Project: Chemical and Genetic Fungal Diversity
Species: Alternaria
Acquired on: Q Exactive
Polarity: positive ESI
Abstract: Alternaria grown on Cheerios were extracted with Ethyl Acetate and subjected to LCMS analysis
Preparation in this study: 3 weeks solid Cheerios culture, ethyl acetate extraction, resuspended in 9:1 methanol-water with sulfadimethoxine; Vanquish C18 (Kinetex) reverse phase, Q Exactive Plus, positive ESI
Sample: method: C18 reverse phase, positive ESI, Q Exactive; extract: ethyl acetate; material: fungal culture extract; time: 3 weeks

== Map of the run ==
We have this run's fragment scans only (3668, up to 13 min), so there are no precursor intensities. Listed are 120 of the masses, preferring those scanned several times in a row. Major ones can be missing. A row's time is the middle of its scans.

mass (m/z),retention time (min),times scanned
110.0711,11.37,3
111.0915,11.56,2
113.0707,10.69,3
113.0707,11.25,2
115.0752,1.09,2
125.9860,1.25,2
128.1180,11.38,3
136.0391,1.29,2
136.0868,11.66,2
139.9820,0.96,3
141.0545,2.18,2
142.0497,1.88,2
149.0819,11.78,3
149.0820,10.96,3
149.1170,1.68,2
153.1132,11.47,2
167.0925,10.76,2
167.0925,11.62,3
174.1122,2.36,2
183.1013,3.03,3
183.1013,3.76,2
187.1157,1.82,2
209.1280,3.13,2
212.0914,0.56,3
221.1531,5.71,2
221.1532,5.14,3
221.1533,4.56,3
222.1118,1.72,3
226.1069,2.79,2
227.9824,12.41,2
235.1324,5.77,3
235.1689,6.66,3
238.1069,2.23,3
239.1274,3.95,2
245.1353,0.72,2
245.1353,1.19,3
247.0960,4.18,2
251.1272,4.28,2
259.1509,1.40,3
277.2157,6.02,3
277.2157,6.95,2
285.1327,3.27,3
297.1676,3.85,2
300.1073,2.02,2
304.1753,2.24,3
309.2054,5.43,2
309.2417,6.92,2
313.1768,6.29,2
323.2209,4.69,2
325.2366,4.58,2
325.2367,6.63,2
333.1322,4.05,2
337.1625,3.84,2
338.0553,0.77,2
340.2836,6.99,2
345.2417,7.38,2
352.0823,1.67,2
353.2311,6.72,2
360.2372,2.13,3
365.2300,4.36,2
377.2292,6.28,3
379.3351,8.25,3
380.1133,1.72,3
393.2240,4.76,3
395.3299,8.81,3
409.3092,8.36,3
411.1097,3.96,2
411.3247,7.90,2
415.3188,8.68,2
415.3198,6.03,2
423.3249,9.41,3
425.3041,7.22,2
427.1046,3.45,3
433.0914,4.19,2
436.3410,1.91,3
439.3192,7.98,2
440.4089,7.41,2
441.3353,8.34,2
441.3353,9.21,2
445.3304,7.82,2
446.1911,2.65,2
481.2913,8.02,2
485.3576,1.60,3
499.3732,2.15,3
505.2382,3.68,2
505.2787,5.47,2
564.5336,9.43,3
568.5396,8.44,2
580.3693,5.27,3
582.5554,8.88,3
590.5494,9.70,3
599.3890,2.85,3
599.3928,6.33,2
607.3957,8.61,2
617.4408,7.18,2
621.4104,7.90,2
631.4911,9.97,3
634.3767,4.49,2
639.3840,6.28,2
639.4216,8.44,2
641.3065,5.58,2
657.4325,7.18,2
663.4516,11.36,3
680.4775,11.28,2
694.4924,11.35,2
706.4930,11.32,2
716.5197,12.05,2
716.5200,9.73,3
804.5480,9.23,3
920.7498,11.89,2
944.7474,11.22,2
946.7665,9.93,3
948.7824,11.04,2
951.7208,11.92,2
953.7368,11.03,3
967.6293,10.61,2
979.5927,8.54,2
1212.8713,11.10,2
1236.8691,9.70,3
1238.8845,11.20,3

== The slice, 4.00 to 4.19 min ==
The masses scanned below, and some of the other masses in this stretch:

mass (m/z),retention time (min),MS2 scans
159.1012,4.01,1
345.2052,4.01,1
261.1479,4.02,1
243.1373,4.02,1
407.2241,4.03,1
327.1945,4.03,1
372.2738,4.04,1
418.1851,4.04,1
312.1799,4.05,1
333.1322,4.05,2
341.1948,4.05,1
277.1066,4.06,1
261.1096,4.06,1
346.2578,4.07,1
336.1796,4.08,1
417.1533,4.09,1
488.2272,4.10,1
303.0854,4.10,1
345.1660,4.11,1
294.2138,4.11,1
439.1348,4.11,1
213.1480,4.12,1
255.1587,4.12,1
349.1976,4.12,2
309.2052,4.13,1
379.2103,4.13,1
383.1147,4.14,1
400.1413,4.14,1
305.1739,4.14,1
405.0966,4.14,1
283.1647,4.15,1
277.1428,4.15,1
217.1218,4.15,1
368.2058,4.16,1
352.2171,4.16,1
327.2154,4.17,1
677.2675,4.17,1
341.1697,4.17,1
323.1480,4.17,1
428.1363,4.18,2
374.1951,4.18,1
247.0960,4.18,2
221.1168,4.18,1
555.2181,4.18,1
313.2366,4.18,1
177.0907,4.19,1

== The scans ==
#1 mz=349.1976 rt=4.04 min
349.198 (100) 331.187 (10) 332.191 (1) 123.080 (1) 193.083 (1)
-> Ion C18H30NaO5+, likely [M+Na]+ of C18H30O5; structure open.
Ranked candidates for C18H30O5 [M+Na]+:
2,3-Dinor-PGE1, CCCCCC(O)C=CC1C(O)CC(=O)C1CCCCC(=O)O 7%
16-D1c-PhytoP, CCC(O)C=CC1C(=O)CC(O)C1CCCCCCCC(=O)O 7%
other 86%
Fragment ions:
123.080 C8H11O+
193.083 C9H14NaO3+
331.187 C18H28NaO4+
349.198 precursor

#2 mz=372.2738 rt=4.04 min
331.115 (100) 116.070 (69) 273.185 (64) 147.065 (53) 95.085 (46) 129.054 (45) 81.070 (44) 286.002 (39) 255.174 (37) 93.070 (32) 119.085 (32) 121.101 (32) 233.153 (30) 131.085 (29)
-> Best ion formula, uncertain: C20H38NO5+. This scan alone may not settle the call.
Fragment ions:
81.070 C6H9+
93.070 C7H9+
95.085 C7H11+
116.070 C5H10NO2+
119.085 C9H11+
129.054 C6H9O3+
131.085 C10H11+
147.065 C6H11O4+
255.174 C18H23O+
273.185 C18H25O2+

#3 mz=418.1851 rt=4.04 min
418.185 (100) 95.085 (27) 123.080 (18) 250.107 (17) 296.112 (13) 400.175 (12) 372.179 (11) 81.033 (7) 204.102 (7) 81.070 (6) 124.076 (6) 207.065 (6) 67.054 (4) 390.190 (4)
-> Ion C22H28NO7+, likely [M+H]+ of C22H27NO7; structure open.
Fragment ions:
67.054 C5H7+
81.033 C5H5O+
81.070 C6H9+
95.085 C7H11+
123.080 C8H11O+
124.076 C7H10NO+
204.102 C12H14NO2+
207.065 C11H11O4+
250.107 C13H16NO4+
296.112 C14H18NO6+
372.179 C21H26NO5+
390.190 C21H28NO6+
400.175 C22H26NO6+
418.185 precursor

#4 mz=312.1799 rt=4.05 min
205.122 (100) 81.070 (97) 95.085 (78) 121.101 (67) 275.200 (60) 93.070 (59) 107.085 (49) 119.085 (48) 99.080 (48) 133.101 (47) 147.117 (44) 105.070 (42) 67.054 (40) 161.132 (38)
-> Ion formula C16H26NO5+; adduct and structure open.
Fragment ions:
67.054 C5H7+
81.070 C6H9+
93.070 C7H9+
95.085 C7H11+
99.080 C6H11O+
105.070 C8H9+
107.085 C8H11+
119.085 C9H11+
133.101 C10H13+
147.117 C11H15+
161.132 C12H17+
205.122 C13H17O2+

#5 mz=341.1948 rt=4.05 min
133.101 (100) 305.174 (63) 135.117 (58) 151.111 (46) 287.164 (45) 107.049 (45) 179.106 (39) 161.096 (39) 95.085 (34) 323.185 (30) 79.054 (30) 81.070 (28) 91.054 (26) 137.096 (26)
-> Ion formula C18H29O6+; adduct and structure open.
Fragment ions:
79.054 C6H7+
81.070 C6H9+
91.054 C7H7+
95.085 C7H11+
107.049 C7H7O+
133.101 C10H13+
135.117 C10H15+
137.096 C9H13O+
151.111 C10H15O+
161.096 C11H13O+
179.106 C11H15O2+
287.164 C18H23O3+
305.174 C18H25O4+
323.185 C18H27O5+

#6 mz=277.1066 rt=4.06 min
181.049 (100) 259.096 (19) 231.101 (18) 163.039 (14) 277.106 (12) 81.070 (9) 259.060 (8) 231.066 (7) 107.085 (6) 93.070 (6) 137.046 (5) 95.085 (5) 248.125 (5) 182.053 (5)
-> Ion formula C15H17O5+; adduct and structure open.
Fragment ions:
81.070 C6H9+
93.070 C7H9+
95.085 C7H11+
107.085 C8H11+
163.039 C9H7O3+
181.049 C9H9O4+
231.066 C13H11O4+
231.101 C14H15O3+
259.096 C15H15O4+
277.106 precursor

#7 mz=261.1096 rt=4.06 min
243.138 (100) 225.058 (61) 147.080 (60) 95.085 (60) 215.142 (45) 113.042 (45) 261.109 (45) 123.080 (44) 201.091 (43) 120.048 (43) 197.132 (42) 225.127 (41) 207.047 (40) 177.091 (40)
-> Best ion formula, uncertain: C13H18NaO4+. This scan alone may not settle the call.

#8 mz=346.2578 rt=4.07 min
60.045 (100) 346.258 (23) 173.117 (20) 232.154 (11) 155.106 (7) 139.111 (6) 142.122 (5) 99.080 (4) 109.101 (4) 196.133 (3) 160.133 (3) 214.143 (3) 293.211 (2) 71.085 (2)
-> Best ion formula, uncertain: C18H36NO5+. This ion alone may not settle the call.
Fragment ions:
60.045 C2H6NO+
99.080 C6H11O+
139.111 C9H15O+
142.122 C8H16NO+
155.106 C9H15O2+
173.117 C9H17O3+
232.154 C11H22NO4+
346.258 precursor

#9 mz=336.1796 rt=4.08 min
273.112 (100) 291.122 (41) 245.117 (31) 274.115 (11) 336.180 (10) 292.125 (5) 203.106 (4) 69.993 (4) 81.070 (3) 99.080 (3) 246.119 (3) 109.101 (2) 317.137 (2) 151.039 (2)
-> Ion C18H26NO5+, likely [M+NH4]+ of C18H22O5; structure open.
Fragment ions:
203.106 C13H15O2+
245.117 C15H17O3+
273.112 C16H17O4+
291.122 C16H19O5+
336.180 precursor

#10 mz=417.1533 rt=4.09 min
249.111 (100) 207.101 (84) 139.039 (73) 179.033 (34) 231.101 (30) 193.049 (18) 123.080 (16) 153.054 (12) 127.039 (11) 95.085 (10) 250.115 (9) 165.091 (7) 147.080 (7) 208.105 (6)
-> Ion formula C22H25O8+; adduct and structure open.
Fragment ions:
95.085 C7H11+
123.080 C8H11O+
127.039 C6H7O3+
139.039 C7H7O3+
147.080 C10H11O+
153.054 C8H9O3+
165.091 C10H13O2+
179.033 C9H7O4+
193.049 C10H9O4+
207.101 C12H15O3+
231.101 C14H15O3+
249.111 C14H17O4+

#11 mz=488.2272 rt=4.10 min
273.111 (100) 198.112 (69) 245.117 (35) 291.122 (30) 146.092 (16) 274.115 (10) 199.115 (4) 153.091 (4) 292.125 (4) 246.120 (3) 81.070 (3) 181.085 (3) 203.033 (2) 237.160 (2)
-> Best ion formula, uncertain: C26H34NO8+.
Fragment ions:
198.112 C10H16NO3+
245.117 C15H17O3+
273.111 C16H17O4+
291.122 C16H19O5+

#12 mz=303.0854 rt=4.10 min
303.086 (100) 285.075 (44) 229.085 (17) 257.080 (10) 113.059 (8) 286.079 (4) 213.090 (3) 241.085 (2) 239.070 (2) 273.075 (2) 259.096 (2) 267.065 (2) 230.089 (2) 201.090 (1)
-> Ion C16H15O6+, likely [M+H]+ of C16H14O6; structure open.
Fragment ions:
113.059 C6H9O2+
213.090 C14H13O2+
229.085 C14H13O3+
239.070 C15H11O3+
241.085 C15H13O3+
257.080 C15H13O4+
259.096 C15H15O4+
273.075 C15H13O5+
285.075 C16H13O5+
303.086 precursor

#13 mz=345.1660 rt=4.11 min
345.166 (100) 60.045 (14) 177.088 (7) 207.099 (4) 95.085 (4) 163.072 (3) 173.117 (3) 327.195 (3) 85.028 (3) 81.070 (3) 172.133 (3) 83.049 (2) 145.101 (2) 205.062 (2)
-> Best ion formula, uncertain: C18H26NaO5+.
Fragment ions:
81.070 C6H9+
83.049 C5H7O+
85.028 C4H5O2+
95.085 C7H11+
145.101 C11H13+
163.072 C8H12NaO2+
173.117 C9H17O3+
177.088 C9H14NaO2+
207.099 C10H16NaO3+
345.166 precursor

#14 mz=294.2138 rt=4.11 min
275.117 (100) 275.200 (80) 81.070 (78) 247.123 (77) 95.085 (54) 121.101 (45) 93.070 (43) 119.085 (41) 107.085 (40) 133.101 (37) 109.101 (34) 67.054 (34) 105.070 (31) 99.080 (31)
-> Best ion formula, uncertain: C18H29O3+. What was isolated is the M+1 isotope of that ion.

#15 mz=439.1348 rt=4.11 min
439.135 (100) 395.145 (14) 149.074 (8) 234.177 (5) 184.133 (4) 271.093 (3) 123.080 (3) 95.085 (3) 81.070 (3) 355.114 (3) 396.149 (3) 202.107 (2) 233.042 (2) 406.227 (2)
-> Losses from the precursor: CO2 to 395.145. Low-mass fragments fit 123.080 C8H11O+, 95.085 C7H11+, 81.070 C6H9+. No confident formula. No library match.

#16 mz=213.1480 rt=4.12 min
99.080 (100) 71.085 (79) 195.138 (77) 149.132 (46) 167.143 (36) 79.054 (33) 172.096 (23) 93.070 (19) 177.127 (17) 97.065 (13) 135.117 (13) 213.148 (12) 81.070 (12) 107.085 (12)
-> Ion C12H21O3+, likely [M+H]+ of C12H20O3; structure open.
Fragment ions:
71.085 C5H11+
79.054 C6H7+
81.070 C6H9+
93.070 C7H9+
97.065 C6H9O+
99.080 C6H11O+
107.085 C8H11+
135.117 C10H15+
149.132 C11H17+
167.143 C11H19O+
177.127 C12H17O+
195.138 C12H19O2+
213.148 precursor

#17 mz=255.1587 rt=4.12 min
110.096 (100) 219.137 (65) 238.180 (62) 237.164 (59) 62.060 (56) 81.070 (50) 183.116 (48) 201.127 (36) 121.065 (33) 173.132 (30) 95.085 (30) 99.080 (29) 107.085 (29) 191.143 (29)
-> Losses from the precursor: 2 H2O to 219.137, 3 H2O to 201.127, CH2O2 + H2O to 191.143. Low-mass fragments fit 121.065 C8H9O+, 110.096 C7H12N+, 107.085 C8H11+, 99.080 C6H11O+, 95.085 C7H11+, 81.070 C6H9+, 62.060 C2H8NO+. No confident formula. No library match.

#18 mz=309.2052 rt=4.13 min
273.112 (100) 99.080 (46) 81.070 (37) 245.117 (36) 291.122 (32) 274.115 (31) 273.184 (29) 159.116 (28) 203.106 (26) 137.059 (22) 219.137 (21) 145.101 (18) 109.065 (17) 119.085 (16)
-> Ion formula C18H29O4+; adduct and structure open.
Fragment ions:
81.070 C6H9+
99.080 C6H11O+
109.065 C7H9O+
119.085 C9H11+
137.059 C8H9O2+
145.101 C11H13+
159.116 C12H15+
219.137 C14H19O2+
273.184 C18H25O2+

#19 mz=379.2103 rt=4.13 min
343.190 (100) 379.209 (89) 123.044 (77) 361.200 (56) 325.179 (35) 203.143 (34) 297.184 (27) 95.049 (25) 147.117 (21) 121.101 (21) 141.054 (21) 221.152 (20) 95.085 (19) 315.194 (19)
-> Ion C21H31O6+, likely [M+H]+ of C21H30O6; structure open.
Fragment ions:
95.049 C6H7O+
95.085 C7H11+
123.044 C7H7O2+
141.054 C7H9O3+
147.117 C11H15+
203.143 C14H19O+
221.152 C14H21O2+
297.184 C20H25O2+
315.194 C20H27O3+
325.179 C21H25O3+
343.190 C21H27O4+
361.200 C21H29O5+
379.209 precursor

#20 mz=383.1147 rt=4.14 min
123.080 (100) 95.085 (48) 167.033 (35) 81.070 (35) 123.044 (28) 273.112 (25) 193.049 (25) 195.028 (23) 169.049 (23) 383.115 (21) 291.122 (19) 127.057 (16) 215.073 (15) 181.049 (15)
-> Level 3: related to the [M+H]+ ion of Sumalarin C, CC1CCCC(SCC(O)C(=O)O)CC(=O)c2c(O)cc(O)cc2CC(=O)O1, with -CH2O (-30.0106 Da). Likely C18H22O7S, observed as [M+H]+. Treat the relationship as a lead only.
Fragment ions:
81.070 C6H9+
95.085 C7H11+
123.044 C7H7O2+
123.080 C8H11O+
167.033 C8H7O4+
169.049 C8H9O4+
181.049 C9H9O4+
193.049 C10H9O4+
195.028 C9H7O5+
215.073 C10H15O3S+
273.112 C16H17O4+
291.122 C16H19O5+
383.115 precursor

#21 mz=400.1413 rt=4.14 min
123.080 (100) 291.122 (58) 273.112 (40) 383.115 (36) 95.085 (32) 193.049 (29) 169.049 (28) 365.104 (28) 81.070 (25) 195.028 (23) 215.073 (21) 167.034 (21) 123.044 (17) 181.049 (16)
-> Appears at about the same time as scan 20, and together they fit one molecule, C18H22O7S, as [M+H]+ there and [M+NH4]+ here. So this ion is probably C18H26NO7S+.
Ranked candidates for C18H22O7S [M+NH4]+:
CC1CCCC(SCC(=O)O)CC(=O)c2c(O)cc(O)cc2CC(=O)O1 (in silico) 16%
other 84%
Fragment ions:
81.070 C6H9+
95.085 C7H11+
123.044 C7H7O2+
123.080 C8H11O+
167.034 C8H7O4+
169.049 C8H9O4+
181.049 C9H9O4+
193.049 C10H9O4+
195.028 C9H7O5+
215.073 C10H15O3S+
273.112 C16H17O4+
291.122 C16H19O5+
365.104 C18H21O6S+
383.115 C18H23O7S+

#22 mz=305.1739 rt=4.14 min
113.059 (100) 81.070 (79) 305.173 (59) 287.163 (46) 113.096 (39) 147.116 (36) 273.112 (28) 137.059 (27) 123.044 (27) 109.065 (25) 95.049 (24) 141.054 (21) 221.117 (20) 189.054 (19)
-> Ion formula C18H25O4+; adduct and structure open.
Fragment ions:
81.070 C6H9+
95.049 C6H7O+
109.065 C7H9O+
113.059 C6H9O2+
113.096 C7H13O+
123.044 C7H7O2+
137.059 C8H9O2+
141.054 C7H9O3+
147.116 C11H15+
189.054 C11H9O3+
221.117 C13H17O3+
287.163 C18H23O3+
305.173 precursor

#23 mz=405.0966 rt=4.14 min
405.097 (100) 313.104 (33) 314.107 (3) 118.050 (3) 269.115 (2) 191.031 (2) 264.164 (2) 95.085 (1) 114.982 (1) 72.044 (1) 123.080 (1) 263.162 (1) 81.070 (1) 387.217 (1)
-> Comes out with scan 20, and together they fit one molecule, C18H22O7S, as [M+H]+ there and [M+Na]+ here. The ion is then C18H22NaO7S+.
Ranked candidates for C18H22O7S [M+Na]+:
CC1CCCC(SCC(=O)O)CC(=O)c2c(O)cc(O)cc2CC(=O)O1 (in silico) 16%
other 84%
Fragment ions:
191.031 C8H8NaO4+
269.115 C15H18NaO3+
313.104 C16H18NaO5+
405.097 precursor

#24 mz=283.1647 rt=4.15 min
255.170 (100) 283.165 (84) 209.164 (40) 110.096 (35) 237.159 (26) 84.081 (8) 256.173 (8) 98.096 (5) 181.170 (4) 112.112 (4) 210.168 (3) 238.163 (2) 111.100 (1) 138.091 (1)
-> Ion C14H23N2O4+, likely [M+H]+ of C14H22N2O4; structure open. Likely class: Carboxylic acids and derivatives.
Fragment ions:
84.081 C5H10N+
98.096 C6H12N+
110.096 C7H12N+
181.170 C11H21N2+
209.164 C12H21N2O+
237.159 C13H21N2O2+
255.170 C13H23N2O3+
283.165 precursor

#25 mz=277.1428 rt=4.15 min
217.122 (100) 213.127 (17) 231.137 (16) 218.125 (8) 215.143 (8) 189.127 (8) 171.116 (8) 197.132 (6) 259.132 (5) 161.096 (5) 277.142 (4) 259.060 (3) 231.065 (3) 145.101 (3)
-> Ion formula C16H21O4+; adduct and structure open.
Fragment ions:
161.096 C11H13O+
171.116 C13H15+
189.127 C13H17O+
197.132 C15H17+
213.127 C15H17O+
215.143 C15H19O+
217.122 C14H17O2+
231.137 C15H19O2+
259.132 C16H19O3+
277.142 precursor

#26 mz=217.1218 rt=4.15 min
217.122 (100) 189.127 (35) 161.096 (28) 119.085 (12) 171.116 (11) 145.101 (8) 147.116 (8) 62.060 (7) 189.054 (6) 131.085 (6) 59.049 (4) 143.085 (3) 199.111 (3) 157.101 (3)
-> Ion formula C14H17O2+; adduct and structure open.
Fragment ions:
59.049 C3H7O+
119.085 C9H11+
131.085 C10H11+
143.085 C11H11+
145.101 C11H13+
147.116 C11H15+
157.101 C12H13+
161.096 C11H13O+
171.116 C13H15+
189.127 C13H17O+
199.111 C14H15O+
217.122 precursor

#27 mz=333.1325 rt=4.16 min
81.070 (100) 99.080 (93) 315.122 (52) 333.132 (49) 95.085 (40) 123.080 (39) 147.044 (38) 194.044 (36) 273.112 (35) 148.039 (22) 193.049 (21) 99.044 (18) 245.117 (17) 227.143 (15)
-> Ion formula C18H21O6+; adduct and structure open.
Fragment ions:
81.070 C6H9+
95.085 C7H11+
99.044 C5H7O2+
99.080 C6H11O+
123.080 C8H11O+
147.044 C9H7O2+
193.049 C10H9O4+
227.143 C16H19O+
245.117 C15H17O3+
273.112 C16H17O4+
315.122 C18H19O5+
333.132 precursor

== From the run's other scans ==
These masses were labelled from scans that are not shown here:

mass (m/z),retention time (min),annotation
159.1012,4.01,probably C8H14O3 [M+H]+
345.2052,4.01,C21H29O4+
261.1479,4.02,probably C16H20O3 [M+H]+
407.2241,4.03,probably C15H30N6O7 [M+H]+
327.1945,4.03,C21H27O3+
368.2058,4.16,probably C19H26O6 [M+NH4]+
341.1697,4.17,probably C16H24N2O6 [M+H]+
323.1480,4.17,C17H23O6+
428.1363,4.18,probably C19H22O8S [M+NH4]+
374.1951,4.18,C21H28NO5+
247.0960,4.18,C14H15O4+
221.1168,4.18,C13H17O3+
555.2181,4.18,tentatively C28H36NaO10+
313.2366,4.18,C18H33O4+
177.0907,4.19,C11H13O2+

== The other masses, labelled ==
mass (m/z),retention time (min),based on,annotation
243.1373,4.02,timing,probably [M+H-H2O]+ of the molecule that gives 261.1479 (C16H20O3)
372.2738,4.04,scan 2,tentatively C20H38NO5+
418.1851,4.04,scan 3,probably C22H27NO7 [M+H]+
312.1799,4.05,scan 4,C16H26NO5+
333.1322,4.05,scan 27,C18H21O6+
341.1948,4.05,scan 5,C18H29O6+
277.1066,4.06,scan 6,C15H17O5+
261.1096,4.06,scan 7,tentatively C13H18NaO4+
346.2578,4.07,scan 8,tentatively C18H36NO5+
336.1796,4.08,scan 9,probably C18H22O5 [M+NH4]+
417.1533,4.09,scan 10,C22H25O8+
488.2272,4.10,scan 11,tentatively C26H34NO8+
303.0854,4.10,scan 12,probably C16H14O6 [M+H]+
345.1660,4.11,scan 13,tentatively C18H26NaO5+
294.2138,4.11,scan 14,perhaps an isotope peak of C18H29O3+
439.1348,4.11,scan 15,not assigned
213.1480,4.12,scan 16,probably C12H20O3 [M+H]+
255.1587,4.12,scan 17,not assigned
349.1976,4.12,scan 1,probably C18H30O5 [M+Na]+
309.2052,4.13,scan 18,C18H29O4+
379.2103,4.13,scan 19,probably C21H30O6 [M+H]+
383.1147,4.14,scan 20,probably C18H22O7S [M+H]+
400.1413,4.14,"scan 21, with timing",probably [M+NH4]+ of the molecule that gives 383.1147 (C18H22O7S)
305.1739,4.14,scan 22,C18H25O4+
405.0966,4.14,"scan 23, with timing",probably [M+Na]+ of the molecule that gives 383.1147 (C18H22O7S)
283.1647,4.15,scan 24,probably C14H22N2O4 [M+H]+
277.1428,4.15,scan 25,C16H21O4+
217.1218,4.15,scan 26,C14H17O2+
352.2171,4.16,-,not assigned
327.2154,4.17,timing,probably [M+H]+ of the molecule that gives 349.1976 (C18H30O5)
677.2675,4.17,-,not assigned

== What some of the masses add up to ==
- At 4.02 min, 2 masses probably come from one molecule, C16H20O3: 261.1479 [M+H]+ and 243.1373 [M+H-H2O]+.
- At 4.12 min, 2 masses probably come from one molecule, C18H30O5: 349.1976 [M+Na]+ and 327.2154 [M+H]+.
- At 4.14 min, 3 masses probably come from one molecule, C18H22O7S: 383.1147 [M+H]+, 405.0966 [M+Na]+ and 400.1413 [M+NH4]+.